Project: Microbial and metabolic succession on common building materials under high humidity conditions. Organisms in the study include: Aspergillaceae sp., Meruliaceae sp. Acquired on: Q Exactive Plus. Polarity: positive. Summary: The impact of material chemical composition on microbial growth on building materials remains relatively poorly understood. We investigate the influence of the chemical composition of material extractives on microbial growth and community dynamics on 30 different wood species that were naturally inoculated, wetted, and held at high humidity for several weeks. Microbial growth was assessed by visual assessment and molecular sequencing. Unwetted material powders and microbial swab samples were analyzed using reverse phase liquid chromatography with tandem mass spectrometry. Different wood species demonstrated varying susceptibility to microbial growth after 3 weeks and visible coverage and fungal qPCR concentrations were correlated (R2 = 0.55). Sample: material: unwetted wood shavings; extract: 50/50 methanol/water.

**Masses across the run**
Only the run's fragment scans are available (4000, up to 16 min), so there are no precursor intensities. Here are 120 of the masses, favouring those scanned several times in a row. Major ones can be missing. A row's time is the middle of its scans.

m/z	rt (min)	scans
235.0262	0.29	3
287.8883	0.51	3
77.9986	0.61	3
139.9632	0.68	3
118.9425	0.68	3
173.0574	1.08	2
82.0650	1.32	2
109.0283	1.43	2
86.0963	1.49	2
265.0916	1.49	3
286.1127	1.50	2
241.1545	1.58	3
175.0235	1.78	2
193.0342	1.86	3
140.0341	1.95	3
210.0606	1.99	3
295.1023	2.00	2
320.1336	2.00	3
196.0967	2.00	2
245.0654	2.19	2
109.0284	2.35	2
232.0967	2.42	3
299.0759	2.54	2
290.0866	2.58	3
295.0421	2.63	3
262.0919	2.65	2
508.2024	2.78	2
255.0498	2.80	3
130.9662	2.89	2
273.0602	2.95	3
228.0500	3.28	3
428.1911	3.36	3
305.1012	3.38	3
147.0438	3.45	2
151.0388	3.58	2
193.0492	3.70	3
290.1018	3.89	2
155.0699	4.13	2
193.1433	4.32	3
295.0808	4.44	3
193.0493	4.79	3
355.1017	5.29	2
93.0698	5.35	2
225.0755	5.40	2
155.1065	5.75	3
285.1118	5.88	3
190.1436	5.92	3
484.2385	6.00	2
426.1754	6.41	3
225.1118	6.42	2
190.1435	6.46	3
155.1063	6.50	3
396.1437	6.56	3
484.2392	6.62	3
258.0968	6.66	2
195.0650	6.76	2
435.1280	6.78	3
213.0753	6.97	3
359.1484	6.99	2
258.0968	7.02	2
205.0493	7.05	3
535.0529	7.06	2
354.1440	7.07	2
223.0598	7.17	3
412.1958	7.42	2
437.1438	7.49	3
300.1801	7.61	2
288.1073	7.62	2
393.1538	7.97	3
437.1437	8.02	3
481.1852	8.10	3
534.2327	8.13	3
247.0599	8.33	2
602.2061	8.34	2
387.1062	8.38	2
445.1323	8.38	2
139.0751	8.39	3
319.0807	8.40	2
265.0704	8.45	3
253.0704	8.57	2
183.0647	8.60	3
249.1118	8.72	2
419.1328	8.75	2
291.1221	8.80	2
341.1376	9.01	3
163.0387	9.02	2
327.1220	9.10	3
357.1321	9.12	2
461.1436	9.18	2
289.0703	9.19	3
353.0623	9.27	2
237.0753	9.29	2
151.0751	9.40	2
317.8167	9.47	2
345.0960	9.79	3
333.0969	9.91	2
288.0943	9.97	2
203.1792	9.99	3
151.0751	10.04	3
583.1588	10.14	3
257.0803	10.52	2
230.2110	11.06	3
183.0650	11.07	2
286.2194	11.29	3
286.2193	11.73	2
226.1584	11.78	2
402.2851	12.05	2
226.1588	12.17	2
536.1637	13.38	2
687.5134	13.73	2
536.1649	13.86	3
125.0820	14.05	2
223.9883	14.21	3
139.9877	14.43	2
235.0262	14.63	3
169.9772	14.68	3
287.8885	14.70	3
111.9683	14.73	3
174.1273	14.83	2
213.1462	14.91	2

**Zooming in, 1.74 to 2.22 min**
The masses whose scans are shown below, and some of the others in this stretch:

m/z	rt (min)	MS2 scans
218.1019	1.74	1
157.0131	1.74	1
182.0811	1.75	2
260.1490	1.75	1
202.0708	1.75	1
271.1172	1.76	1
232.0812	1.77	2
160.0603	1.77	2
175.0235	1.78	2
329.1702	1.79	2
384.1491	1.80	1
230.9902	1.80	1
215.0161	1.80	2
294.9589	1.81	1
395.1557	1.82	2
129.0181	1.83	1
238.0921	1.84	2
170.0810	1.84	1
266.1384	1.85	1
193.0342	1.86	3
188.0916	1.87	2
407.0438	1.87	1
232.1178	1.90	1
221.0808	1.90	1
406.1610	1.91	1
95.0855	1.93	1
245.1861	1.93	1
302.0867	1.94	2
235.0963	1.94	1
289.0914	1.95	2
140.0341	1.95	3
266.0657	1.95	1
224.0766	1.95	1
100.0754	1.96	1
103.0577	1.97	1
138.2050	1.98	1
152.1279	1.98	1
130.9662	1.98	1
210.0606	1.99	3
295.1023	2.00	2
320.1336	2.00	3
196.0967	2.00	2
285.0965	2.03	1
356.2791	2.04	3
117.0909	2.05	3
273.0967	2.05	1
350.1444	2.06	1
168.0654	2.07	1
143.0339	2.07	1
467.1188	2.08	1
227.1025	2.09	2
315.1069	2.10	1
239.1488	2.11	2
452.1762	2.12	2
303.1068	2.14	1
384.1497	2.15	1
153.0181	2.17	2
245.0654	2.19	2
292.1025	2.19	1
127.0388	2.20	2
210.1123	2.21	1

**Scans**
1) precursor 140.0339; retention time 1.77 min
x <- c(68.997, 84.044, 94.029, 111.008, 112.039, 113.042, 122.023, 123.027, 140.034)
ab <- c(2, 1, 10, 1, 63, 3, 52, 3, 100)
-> Composition C6H6NO3+; not identified further.
Peak assignments: 94.029 C5H4NO+ (loss of CH2O2) | 112.039 C5H6NO2+ (loss of CO) | 122.023 C6H4NO2+ (loss of H2O) | 140.034 C6H6NO3+ precursor

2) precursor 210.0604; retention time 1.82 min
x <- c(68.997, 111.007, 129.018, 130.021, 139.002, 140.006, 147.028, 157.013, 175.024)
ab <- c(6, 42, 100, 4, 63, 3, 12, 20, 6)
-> [M+NH4]+ of Citric acid (C6H8O7); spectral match. OC(=O)CC(O)(CC(=O)O)C(=O)O. Belongs to Organic acids and derivatives / Carboxylic acids and derivatives.
Peak assignments: 68.997 C3HO2+ | 111.007 C5H3O3+ | 129.018 C5H5O4+ | 147.028 C5H7O5+ (loss of CH5NO2) | 157.013 C6H5O5+ (loss of 2 H2O + NH3) | 175.024 C6H7O6+ (loss of H2O + NH3)

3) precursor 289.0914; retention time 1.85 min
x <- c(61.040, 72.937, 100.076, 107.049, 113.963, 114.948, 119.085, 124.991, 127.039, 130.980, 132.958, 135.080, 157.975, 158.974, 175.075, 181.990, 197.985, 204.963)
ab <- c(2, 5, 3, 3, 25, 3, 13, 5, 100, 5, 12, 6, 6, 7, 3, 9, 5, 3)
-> Composition C12H17O8+; not identified further.
Peak assignments: 119.085 C9H11+ (loss of C3H6O8) | 127.039 C6H7O3+ (loss of C6H10O5) | 135.080 C9H11O+ (loss of C3H6O7)

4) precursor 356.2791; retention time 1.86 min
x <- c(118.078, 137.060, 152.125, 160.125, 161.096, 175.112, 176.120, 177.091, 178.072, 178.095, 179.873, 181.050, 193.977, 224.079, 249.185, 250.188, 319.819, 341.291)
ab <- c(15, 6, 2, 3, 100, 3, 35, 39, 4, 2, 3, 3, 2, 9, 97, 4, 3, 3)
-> [M+NH4]+ of C20H34O4; best candidate, uncertain: 1,4-bis(2-tert-butylperoxypropan-2-yl)benzene, CC(C)(C)OOC(C)(C)c1ccc(C(C)(C)OOC(C)(C)C)cc1.
Structure candidates for C20H34O4 [M+NH4]+, most likely first: 1,4-bis(2-tert-butylperoxypropan-2-yl)benzene, CC(C)(C)OOC(C)(C)c1ccc(C(C)(C)OOC(C)(C)C)cc1, p=0.56 | other, p=0.44
Peak assignments: 118.078 C9H10+• | 137.060 C8H9O2+ | 161.096 C11H13O+ | 176.120 C12H16O+• | 177.091 C11H13O2+

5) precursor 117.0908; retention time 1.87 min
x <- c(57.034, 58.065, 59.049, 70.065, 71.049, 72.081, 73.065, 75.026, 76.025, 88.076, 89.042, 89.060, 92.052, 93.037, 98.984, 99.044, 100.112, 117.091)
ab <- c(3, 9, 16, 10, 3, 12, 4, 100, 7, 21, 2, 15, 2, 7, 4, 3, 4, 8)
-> Composition C6H13O2+; not identified further. A better scan would help confirm this. Some main peaks are unassigned, so the spectrum may be mixed.

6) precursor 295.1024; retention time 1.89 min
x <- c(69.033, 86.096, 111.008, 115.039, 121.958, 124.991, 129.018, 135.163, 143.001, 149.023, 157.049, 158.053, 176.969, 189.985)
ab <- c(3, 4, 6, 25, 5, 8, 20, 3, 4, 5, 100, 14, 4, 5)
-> Best ion formula, uncertain: C11H19O9+.
Peak assignments: 111.008 C5H3O3+ | 115.039 C5H7O3+ (loss of C6H12O6) | 129.018 C5H5O4+ (loss of C6H14O5) | 149.023 C8H5O3+ | 157.049 C7H9O4+ (loss of C4H10O5)

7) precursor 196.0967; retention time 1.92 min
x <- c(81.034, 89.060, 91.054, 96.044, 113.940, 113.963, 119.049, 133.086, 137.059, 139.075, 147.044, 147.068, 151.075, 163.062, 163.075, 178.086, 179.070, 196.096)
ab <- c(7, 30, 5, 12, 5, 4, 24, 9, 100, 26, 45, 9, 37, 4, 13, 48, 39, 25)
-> Composition C10H14NO3+; not identified further.
Peak assignments: 81.034 C5H5O+ (loss of C5H9NO2) | 89.060 C4H9O2+ (loss of C6H5NO) | 91.054 C7H7+ (loss of C3H7NO3) | 96.044 C5H6NO+ (loss of C5H8O2) | 119.049 C8H7O+ (loss of C2H7NO2) | 137.059 C8H9O2+ (loss of C2H5NO) | 139.075 C8H11O2+ (loss of C2H3NO) | 147.044 C9H7O2+ | 151.075 C9H11O2+ (loss of CH3NO) | 178.086 C10H12NO2+ (loss of H2O) | 179.070 C10H11O3+ (loss of NH3) | 196.096 C10H14NO3+ precursor

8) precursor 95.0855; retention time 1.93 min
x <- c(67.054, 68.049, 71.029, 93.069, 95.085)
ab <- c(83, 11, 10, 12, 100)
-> Composition C7H11+; not identified further. Possibly formed in the source.
Peak assignments: 67.054 C5H7+ (loss of C2H4) | 95.085 C7H11+ precursor

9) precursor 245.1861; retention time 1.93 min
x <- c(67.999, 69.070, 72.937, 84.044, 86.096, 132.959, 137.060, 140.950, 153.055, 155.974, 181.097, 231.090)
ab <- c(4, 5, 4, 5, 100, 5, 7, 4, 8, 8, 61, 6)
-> Best ion formula, uncertain: C12H25N2O3+. Class: Carboxylic acids and derivatives.
Structure candidates for C12H24N2O3 [M+H]+, most likely first: H-Leu-Ile-OH, CCC(C)C(NC(=O)C(N)CC(C)C)C(=O)O, p=0.12 | H-Ile-Leu-OH, CCC(C)C(N)C(=O)NC(CC(C)C)C(=O)O, p=0.04 | Leucylleucine, CC(C)CC(N)C(=O)NC(CC(C)C)C(=O)O, p=0.04 | other, p=0.80
Peak assignments: 69.070 C5H9+ (loss of C7H16N2O3) | 84.044 C4H6NO+ (loss of C8H19NO2) | 86.096 C5H12N+ (loss of C7H13NO3)

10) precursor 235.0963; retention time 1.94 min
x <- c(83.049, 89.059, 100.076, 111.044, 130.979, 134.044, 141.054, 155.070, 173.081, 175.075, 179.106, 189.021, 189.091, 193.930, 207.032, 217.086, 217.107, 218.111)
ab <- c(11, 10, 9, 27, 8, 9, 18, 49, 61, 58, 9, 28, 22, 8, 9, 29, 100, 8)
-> Likely formula C13H14O4 ([M+H]+, ion C13H15O4+).
Peak assignments: 83.049 C5H7O+ (loss of C8H8O3) | 89.059 C4H9O2+ (loss of C9H6O2) | 111.044 C6H7O2+ (loss of C7H8O2) | 141.054 C7H9O3+ (loss of C6H6O) | 155.070 C8H11O3+ (loss of C5H4O) | 175.075 C11H11O2+ (loss of C2H4O2) | 179.106 C11H15O2+ (loss of C2O2) | 189.091 C12H13O2+ (loss of CH2O2) | 217.086 C13H13O3+ (loss of H2O)

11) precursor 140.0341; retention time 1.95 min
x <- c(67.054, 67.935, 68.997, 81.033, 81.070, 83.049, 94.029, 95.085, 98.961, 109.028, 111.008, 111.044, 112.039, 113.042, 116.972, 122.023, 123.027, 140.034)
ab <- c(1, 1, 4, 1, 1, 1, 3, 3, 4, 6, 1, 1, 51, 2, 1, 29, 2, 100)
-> Composition C6H6NO3+; not identified further.
Peak assignments: 68.997 C3HO2+ (loss of C3H5NO) | 94.029 C5H4NO+ (loss of CH2O2) | 112.039 C5H6NO2+ (loss of CO) | 122.023 C6H4NO2+ (loss of H2O) | 140.034 C6H6NO3+ precursor

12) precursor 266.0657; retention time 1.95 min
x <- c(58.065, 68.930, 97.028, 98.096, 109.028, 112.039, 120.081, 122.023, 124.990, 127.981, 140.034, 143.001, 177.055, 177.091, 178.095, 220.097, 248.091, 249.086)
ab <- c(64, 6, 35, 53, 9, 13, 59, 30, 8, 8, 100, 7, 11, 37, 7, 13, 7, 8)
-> Likely formula C12H11NO6 ([M+H]+, ion C12H12NO6+).
Structure candidates for C12H11NO6 [M+H]+, most likely first: Nitecapone, CC(=O)C(=Cc1cc(O)c(O)c([N+](=O)[O-])c1)C(C)=O, p=0.16 | 4-(2,3,4-trihydroxyanilino)benzene-1,2,3-triol, Oc1ccc(Nc2ccc(O)c(O)c2O)c(O)c1O, p=0.04 | other, p=0.80
Peak assignments: 97.028 C5H5O2+ (loss of C7H7NO4) | 109.028 C6H5O2+ (loss of C6H7NO4) | 112.039 C5H6NO2+ (loss of C7H6O4) | 120.081 C8H10N+ (loss of C4H2O6) | 122.023 C6H4NO2+ (loss of C6H8O4) | 140.034 C6H6NO3+ (loss of C6H6O3) | 177.055 C10H9O3+ (loss of C2H3NO3)

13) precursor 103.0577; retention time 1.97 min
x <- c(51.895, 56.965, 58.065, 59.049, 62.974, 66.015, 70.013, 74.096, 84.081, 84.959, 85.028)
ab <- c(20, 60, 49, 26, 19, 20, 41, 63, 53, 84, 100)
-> No confident match or formula.

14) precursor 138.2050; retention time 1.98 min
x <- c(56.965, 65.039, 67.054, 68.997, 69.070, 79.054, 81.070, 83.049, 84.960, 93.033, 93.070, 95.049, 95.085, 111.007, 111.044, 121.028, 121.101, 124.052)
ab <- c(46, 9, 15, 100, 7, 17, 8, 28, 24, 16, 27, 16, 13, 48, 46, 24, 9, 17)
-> No annotation.

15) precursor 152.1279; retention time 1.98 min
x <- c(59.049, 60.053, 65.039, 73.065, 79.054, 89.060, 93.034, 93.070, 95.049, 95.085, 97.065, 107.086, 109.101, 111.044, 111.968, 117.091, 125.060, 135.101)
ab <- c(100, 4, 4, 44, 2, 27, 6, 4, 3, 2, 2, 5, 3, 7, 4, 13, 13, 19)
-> Likely formula C6H14O3 ([M+NH4]+, ion C6H18NO3+). Class: Organooxygen compounds.
Peak assignments: 59.049 C3H7O+ | 73.065 C4H9O+ | 89.060 C4H9O2+ | 117.091 C6H13O2+ (loss of H2O + NH3) | 135.101 C6H15O3+ (loss of NH3)

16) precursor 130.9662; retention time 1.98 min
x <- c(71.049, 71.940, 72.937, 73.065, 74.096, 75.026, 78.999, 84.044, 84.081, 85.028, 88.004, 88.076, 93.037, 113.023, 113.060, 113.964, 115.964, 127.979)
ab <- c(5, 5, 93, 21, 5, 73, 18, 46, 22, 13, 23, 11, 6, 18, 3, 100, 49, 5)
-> Likely iron adduct ion: FeC2H5NO2+.

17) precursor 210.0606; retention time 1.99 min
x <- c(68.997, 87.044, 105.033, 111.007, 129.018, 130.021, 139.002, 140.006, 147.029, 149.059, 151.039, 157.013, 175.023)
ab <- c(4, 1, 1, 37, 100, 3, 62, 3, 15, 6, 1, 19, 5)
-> Neutral formula C6H8O7 ([M+NH4]+); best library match Citric acid, SMILES OC(=O)CC(O)(CC(=O)O)C(=O)O. Compound class: Organic acids and derivatives > Carboxylic acids and derivatives.
Peak assignments: 68.997 C3HO2+ | 111.007 C5H3O3+ | 129.018 C5H5O4+ | 147.029 C5H7O5+ (loss of CH5NO2) | 157.013 C6H5O5+ (loss of 2 H2O + NH3) | 175.023 C6H7O6+ (loss of H2O + NH3)

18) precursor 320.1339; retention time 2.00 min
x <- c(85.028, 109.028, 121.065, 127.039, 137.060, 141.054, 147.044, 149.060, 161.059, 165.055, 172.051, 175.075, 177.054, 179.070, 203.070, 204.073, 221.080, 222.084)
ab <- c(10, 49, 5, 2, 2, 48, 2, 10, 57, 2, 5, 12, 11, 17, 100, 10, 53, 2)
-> Composition C13H22NO8+; not identified further.
Peak assignments: 85.028 C4H5O2+ | 109.028 C6H5O2+ | 121.065 C8H9O+ (loss of C5H13NO7) | 141.054 C7H9O3+ (loss of C6H13NO5) | 149.060 C9H9O2+ | 161.059 C10H9O2+ | 175.075 C11H11O2+ | 177.054 C10H9O3+ | 179.070 C10H11O3+ | 203.070 C12H11O3+ | 221.080 C12H13O4+

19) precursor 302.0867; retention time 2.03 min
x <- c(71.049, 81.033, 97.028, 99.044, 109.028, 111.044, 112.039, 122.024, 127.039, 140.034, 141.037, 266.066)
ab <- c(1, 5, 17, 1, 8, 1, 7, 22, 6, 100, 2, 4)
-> Composition C12H16NO8+; not identified further.
Peak assignments: 81.033 C5H5O+ | 97.028 C5H5O2+ | 109.028 C6H5O2+ (loss of C6H11NO6) | 112.039 C5H6NO2+ (loss of C7H10O6) | 122.024 C6H4NO2+ (loss of C6H12O6) | 127.039 C6H7O3+ (loss of C6H9NO5) | 140.034 C6H6NO3+ (loss of C6H10O5)

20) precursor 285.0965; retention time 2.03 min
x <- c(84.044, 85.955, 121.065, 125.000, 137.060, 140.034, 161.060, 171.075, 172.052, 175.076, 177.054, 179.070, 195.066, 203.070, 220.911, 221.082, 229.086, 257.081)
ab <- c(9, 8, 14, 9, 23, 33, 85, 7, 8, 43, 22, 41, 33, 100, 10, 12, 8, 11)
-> Composition C13H17O7+; not identified further.
Peak assignments: 121.065 C8H9O+ (loss of C5H8O6) | 137.060 C8H9O2+ (loss of C5H8O5) | 161.060 C10H9O2+ (loss of C3H8O5) | 175.076 C11H11O2+ (loss of C2H6O5) | 177.054 C10H9O3+ (loss of C3H8O4) | 179.070 C10H11O3+ (loss of C3H6O4) | 195.066 C10H11O4+ (loss of C3H6O3) | 203.070 C12H11O3+

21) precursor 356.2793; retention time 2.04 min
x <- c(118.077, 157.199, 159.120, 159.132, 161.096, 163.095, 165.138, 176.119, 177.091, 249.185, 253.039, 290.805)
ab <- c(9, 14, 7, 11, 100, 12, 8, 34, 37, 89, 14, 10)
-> Best ion formula, uncertain: C20H38NO4+.
Structure candidates for C20H34O4 [M+NH4]+, most likely first: 1,4-bis(2-tert-butylperoxypropan-2-yl)benzene, CC(C)(C)OOC(C)(C)c1ccc(C(C)(C)OOC(C)(C)C)cc1, p=0.27 | other, p=0.73
Peak assignments: 161.096 C11H13O+ | 176.119 C12H16O+• | 177.091 C11H13O2+

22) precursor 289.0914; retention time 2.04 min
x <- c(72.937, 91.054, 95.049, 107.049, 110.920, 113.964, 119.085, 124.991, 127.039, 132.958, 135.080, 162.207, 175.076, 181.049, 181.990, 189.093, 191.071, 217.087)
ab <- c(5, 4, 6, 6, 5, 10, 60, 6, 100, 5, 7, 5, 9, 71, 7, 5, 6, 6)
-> Best ion formula, uncertain: C12H17O8+.
Peak assignments: 91.054 C7H7+ (loss of C5H10O8) | 95.049 C6H7O+ (loss of C6H10O7) | 107.049 C7H7O+ (loss of C5H10O7) | 119.085 C9H11+ (loss of C3H6O8) | 127.039 C6H7O3+ (loss of C6H10O5) | 135.080 C9H11O+ (loss of C3H6O7) | 175.076 C11H11O2+ | 181.049 C9H9O4+ (loss of C3H8O4)

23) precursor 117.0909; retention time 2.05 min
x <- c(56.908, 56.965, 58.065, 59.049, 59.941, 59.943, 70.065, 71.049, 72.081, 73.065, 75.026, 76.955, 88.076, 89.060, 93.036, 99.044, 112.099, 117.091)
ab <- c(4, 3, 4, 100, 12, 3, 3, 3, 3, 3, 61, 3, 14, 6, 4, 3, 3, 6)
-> Composition C6H13O2+; not identified further.
Peak assignments: 59.049 C3H7O+ (loss of C3H6O) | 89.060 C4H9O2+ (loss of C2H4) | 117.091 C6H13O2+ precursor

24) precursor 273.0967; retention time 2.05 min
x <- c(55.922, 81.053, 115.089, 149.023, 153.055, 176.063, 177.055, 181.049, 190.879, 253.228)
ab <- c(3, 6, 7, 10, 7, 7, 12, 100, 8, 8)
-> Composition C12H17O7+; not identified further.
Structure candidates for C12H16O7 [M+H]+, most likely first: COc1cc(C(=O)OC(CO)CO)cc(OC)c1O, p=0.26 | COc1cc(C(=O)C(O)C(O)CO)cc(OC)c1O, p=0.11 | CCOC(=O)CC(O)C(O)c1ccc(C(=O)OC)o1, p=0.07 | other, p=0.56
Peak assignments: 149.023 C8H5O3+ | 153.055 C8H9O3+ (loss of C4H8O4) | 177.055 C10H9O3+ | 181.049 C9H9O4+ (loss of C3H8O3)

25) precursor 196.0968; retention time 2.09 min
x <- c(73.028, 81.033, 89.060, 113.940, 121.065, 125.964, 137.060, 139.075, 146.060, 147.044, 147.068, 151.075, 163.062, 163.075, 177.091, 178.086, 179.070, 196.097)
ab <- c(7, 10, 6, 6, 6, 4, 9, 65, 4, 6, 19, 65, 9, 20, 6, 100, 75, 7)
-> Likely formula C10H13NO3 ([M+H]+, ion C10H14NO3+).
Structure candidates for C10H13NO3 [M+H]+, most likely first: 2-amino-1-(3,4-dimethoxyphenyl)ethanone, COc1ccc(C(=O)CN)cc1OC, p=0.19 | 2-amino-1-(2,5-dimethoxyphenyl)ethanone, COc1ccc(OC)c(C(=O)CN)c1, p=0.14 | other, p=0.67
Peak assignments: 73.028 C3H5O2+ (loss of C7H9NO) | 81.033 C5H5O+ (loss of C5H9NO2) | 89.060 C4H9O2+ (loss of C6H5NO) | 121.065 C8H9O+ (loss of C2H5NO2) | 137.060 C8H9O2+ (loss of C2H5NO) | 139.075 C8H11O2+ (loss of C2H3NO) | 146.060 C9H8NO+ | 147.044 C9H7O2+ | 147.068 C9H9NO+• | 151.075 C9H11O2+ (loss of CH3NO) | 178.086 C10H12NO2+ (loss of H2O) | 179.070 C10H11O3+ (loss of NH3) | 196.097 C10H14NO3+ precursor

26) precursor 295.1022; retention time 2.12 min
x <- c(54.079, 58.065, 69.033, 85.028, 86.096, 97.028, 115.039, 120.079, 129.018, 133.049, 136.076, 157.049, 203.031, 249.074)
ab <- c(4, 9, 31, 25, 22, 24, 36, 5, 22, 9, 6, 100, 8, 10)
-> Mass differences fit C6H12O6 to 115.039. By mass alone: 136.076 C8H10NO+, 133.049 C5H9O4+, 129.018 C5H5O4+, 115.039 C5H7O3+, 97.028 C5H5O2+, 86.096 C5H12N+, 85.028 C4H5O2+, 69.033 C4H5O+, 58.065 C3H8N+. Commonly read as 86.096 (leucine or isoleucine immonium), though other structures fit. Ranked ion formulas (unconfirmed): C12H15N4O5+, score 0.11.

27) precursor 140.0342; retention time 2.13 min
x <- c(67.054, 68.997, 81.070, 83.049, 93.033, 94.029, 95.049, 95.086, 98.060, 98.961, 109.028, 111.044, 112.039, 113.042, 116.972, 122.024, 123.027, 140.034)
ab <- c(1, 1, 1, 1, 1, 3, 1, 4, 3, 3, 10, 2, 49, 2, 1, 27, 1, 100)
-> Likely formula C6H5NO3 ([M+H]+, ion C6H6NO3+).
Structure candidates for C6H5NO3 [M+H]+, most likely first: 5-Hydroxypicolinic acid, O=C(O)c1ccc(O)cn1, p=0.16 | 2-oxo-3H-pyridine-6-carboxylic acid, O=C1CC=CC(C(=O)O)=N1, p=0.03 | other, p=0.81
Peak assignments: 94.029 C5H4NO+ (loss of CH2O2) | 112.039 C5H6NO2+ (loss of CO) | 122.024 C6H4NO2+ (loss of H2O) | 140.034 C6H6NO3+ precursor

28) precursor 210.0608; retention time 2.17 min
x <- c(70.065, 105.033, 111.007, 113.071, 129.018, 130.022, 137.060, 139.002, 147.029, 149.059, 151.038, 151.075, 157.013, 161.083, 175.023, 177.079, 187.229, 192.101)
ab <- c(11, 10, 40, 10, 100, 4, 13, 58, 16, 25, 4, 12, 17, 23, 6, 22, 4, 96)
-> Likely formula C6H8O7 ([M+NH4]+, ion C6H12NO7+). Class: Carboxylic acids and derivatives.
Structure candidates for C6H8O7 [M+NH4]+, most likely first: Citric acid, O=C(O)CC(O)(CC(=O)O)C(=O)O, p=0.43 | 2-(dioxiran-3-ylmethyl)-2-hydroxybutanedioic acid, O=C(O)CC(O)(CC1OO1)C(=O)O, p=0.03 | other, p=0.54
Peak assignments: 111.007 C5H3O3+ | 129.018 C5H5O4+ | 147.029 C5H7O5+ (loss of CH5NO2) | 157.013 C6H5O5+ (loss of 2 H2O + NH3) | 175.023 C6H7O6+ (loss of H2O + NH3)

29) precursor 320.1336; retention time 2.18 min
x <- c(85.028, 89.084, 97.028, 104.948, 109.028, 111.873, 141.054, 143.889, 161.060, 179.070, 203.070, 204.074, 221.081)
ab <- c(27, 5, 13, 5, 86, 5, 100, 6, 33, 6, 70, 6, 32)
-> Composition C13H22NO8+; not identified further.
Peak assignments: 85.028 C4H5O2+ | 97.028 C5H5O2+ | 109.028 C6H5O2+ | 141.054 C7H9O3+ (loss of C6H13NO5) | 161.060 C10H9O2+ | 179.070 C10H11O3+ | 203.070 C12H11O3+ | 221.081 C12H13O4+

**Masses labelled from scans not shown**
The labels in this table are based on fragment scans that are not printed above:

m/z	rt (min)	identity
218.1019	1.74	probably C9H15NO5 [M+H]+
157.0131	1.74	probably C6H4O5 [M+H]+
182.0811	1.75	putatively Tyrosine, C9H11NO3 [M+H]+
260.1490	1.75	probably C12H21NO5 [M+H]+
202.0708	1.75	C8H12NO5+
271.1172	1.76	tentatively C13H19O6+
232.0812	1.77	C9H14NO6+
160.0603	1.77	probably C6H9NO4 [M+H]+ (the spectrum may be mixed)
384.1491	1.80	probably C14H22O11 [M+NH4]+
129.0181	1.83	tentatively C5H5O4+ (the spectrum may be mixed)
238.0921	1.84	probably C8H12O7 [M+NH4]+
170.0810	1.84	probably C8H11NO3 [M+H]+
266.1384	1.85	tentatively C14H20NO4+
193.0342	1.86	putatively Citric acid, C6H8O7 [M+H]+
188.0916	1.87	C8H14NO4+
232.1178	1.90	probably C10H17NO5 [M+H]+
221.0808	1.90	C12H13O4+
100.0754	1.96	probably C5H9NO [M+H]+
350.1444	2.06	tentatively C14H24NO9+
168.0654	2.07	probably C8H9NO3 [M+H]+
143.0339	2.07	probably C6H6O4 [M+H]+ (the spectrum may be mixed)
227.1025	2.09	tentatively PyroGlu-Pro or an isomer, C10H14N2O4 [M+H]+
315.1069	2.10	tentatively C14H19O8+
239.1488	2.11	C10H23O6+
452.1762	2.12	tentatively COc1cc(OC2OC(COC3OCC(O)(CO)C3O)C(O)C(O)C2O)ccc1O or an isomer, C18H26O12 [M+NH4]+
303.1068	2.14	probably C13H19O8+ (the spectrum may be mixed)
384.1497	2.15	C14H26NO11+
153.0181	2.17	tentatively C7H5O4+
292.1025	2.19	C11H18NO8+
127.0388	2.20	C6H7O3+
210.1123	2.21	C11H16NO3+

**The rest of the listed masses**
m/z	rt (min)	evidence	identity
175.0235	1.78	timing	probably [M+H-H2O]+ of the molecule that gives 193.0342 (putatively Citric acid)
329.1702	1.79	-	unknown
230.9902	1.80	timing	probably [M+K]+ of the molecule that gives 193.0342 (putatively Citric acid)
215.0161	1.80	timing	probably [M+Na]+ of the molecule that gives 193.0342 (putatively Citric acid)
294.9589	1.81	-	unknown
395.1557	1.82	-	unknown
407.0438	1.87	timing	probably [2M+Na]+ of the molecule that gives 193.0342 (putatively Citric acid)
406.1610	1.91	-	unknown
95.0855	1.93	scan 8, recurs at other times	C7H11+ (perhaps background, or a peak's tail)
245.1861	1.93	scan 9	tentatively C12H25N2O3+
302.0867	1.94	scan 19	C12H16NO8+
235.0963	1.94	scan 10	probably C13H14O4 [M+H]+
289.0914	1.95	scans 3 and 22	C12H17O8+
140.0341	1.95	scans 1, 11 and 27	probably C6H5NO3 [M+H]+
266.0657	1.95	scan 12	probably C12H11NO6 [M+H]+
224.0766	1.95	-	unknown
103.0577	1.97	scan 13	unknown
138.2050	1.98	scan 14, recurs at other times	unknown (perhaps background, or a peak's tail)
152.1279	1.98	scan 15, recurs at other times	probably C6H14O3 [M+NH4]+ (perhaps background, or a peak's tail)
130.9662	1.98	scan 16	probably an iron adduct ion
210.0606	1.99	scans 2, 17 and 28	putatively Citric acid, C6H8O7 [M+NH4]+
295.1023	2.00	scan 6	tentatively C11H19O9+
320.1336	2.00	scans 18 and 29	C13H22NO8+
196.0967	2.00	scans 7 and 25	probably C10H13NO3 [M+H]+
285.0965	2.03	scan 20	C13H17O7+
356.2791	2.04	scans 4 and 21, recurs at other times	tentatively 1,4-bis(2-tert-butylperoxypropan-2-yl)benzene, C20H34O4 [M+NH4]+, usually a lab contaminant (perhaps background, or a peak's tail)
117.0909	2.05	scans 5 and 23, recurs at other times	probably C6H13O2+ (the spectrum may be mixed) (perhaps background, or a peak's tail)
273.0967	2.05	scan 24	C12H17O7+
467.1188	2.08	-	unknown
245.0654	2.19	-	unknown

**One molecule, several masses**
- At 1.86 min, 5 masses probably come from one molecule, putatively Citric acid (C6H8O7): 193.0342 [M+H]+, 215.0161 [M+Na]+, 230.9902 [M+K]+, 175.0235 [M+H-H2O]+ and 407.0438 [2M+Na]+.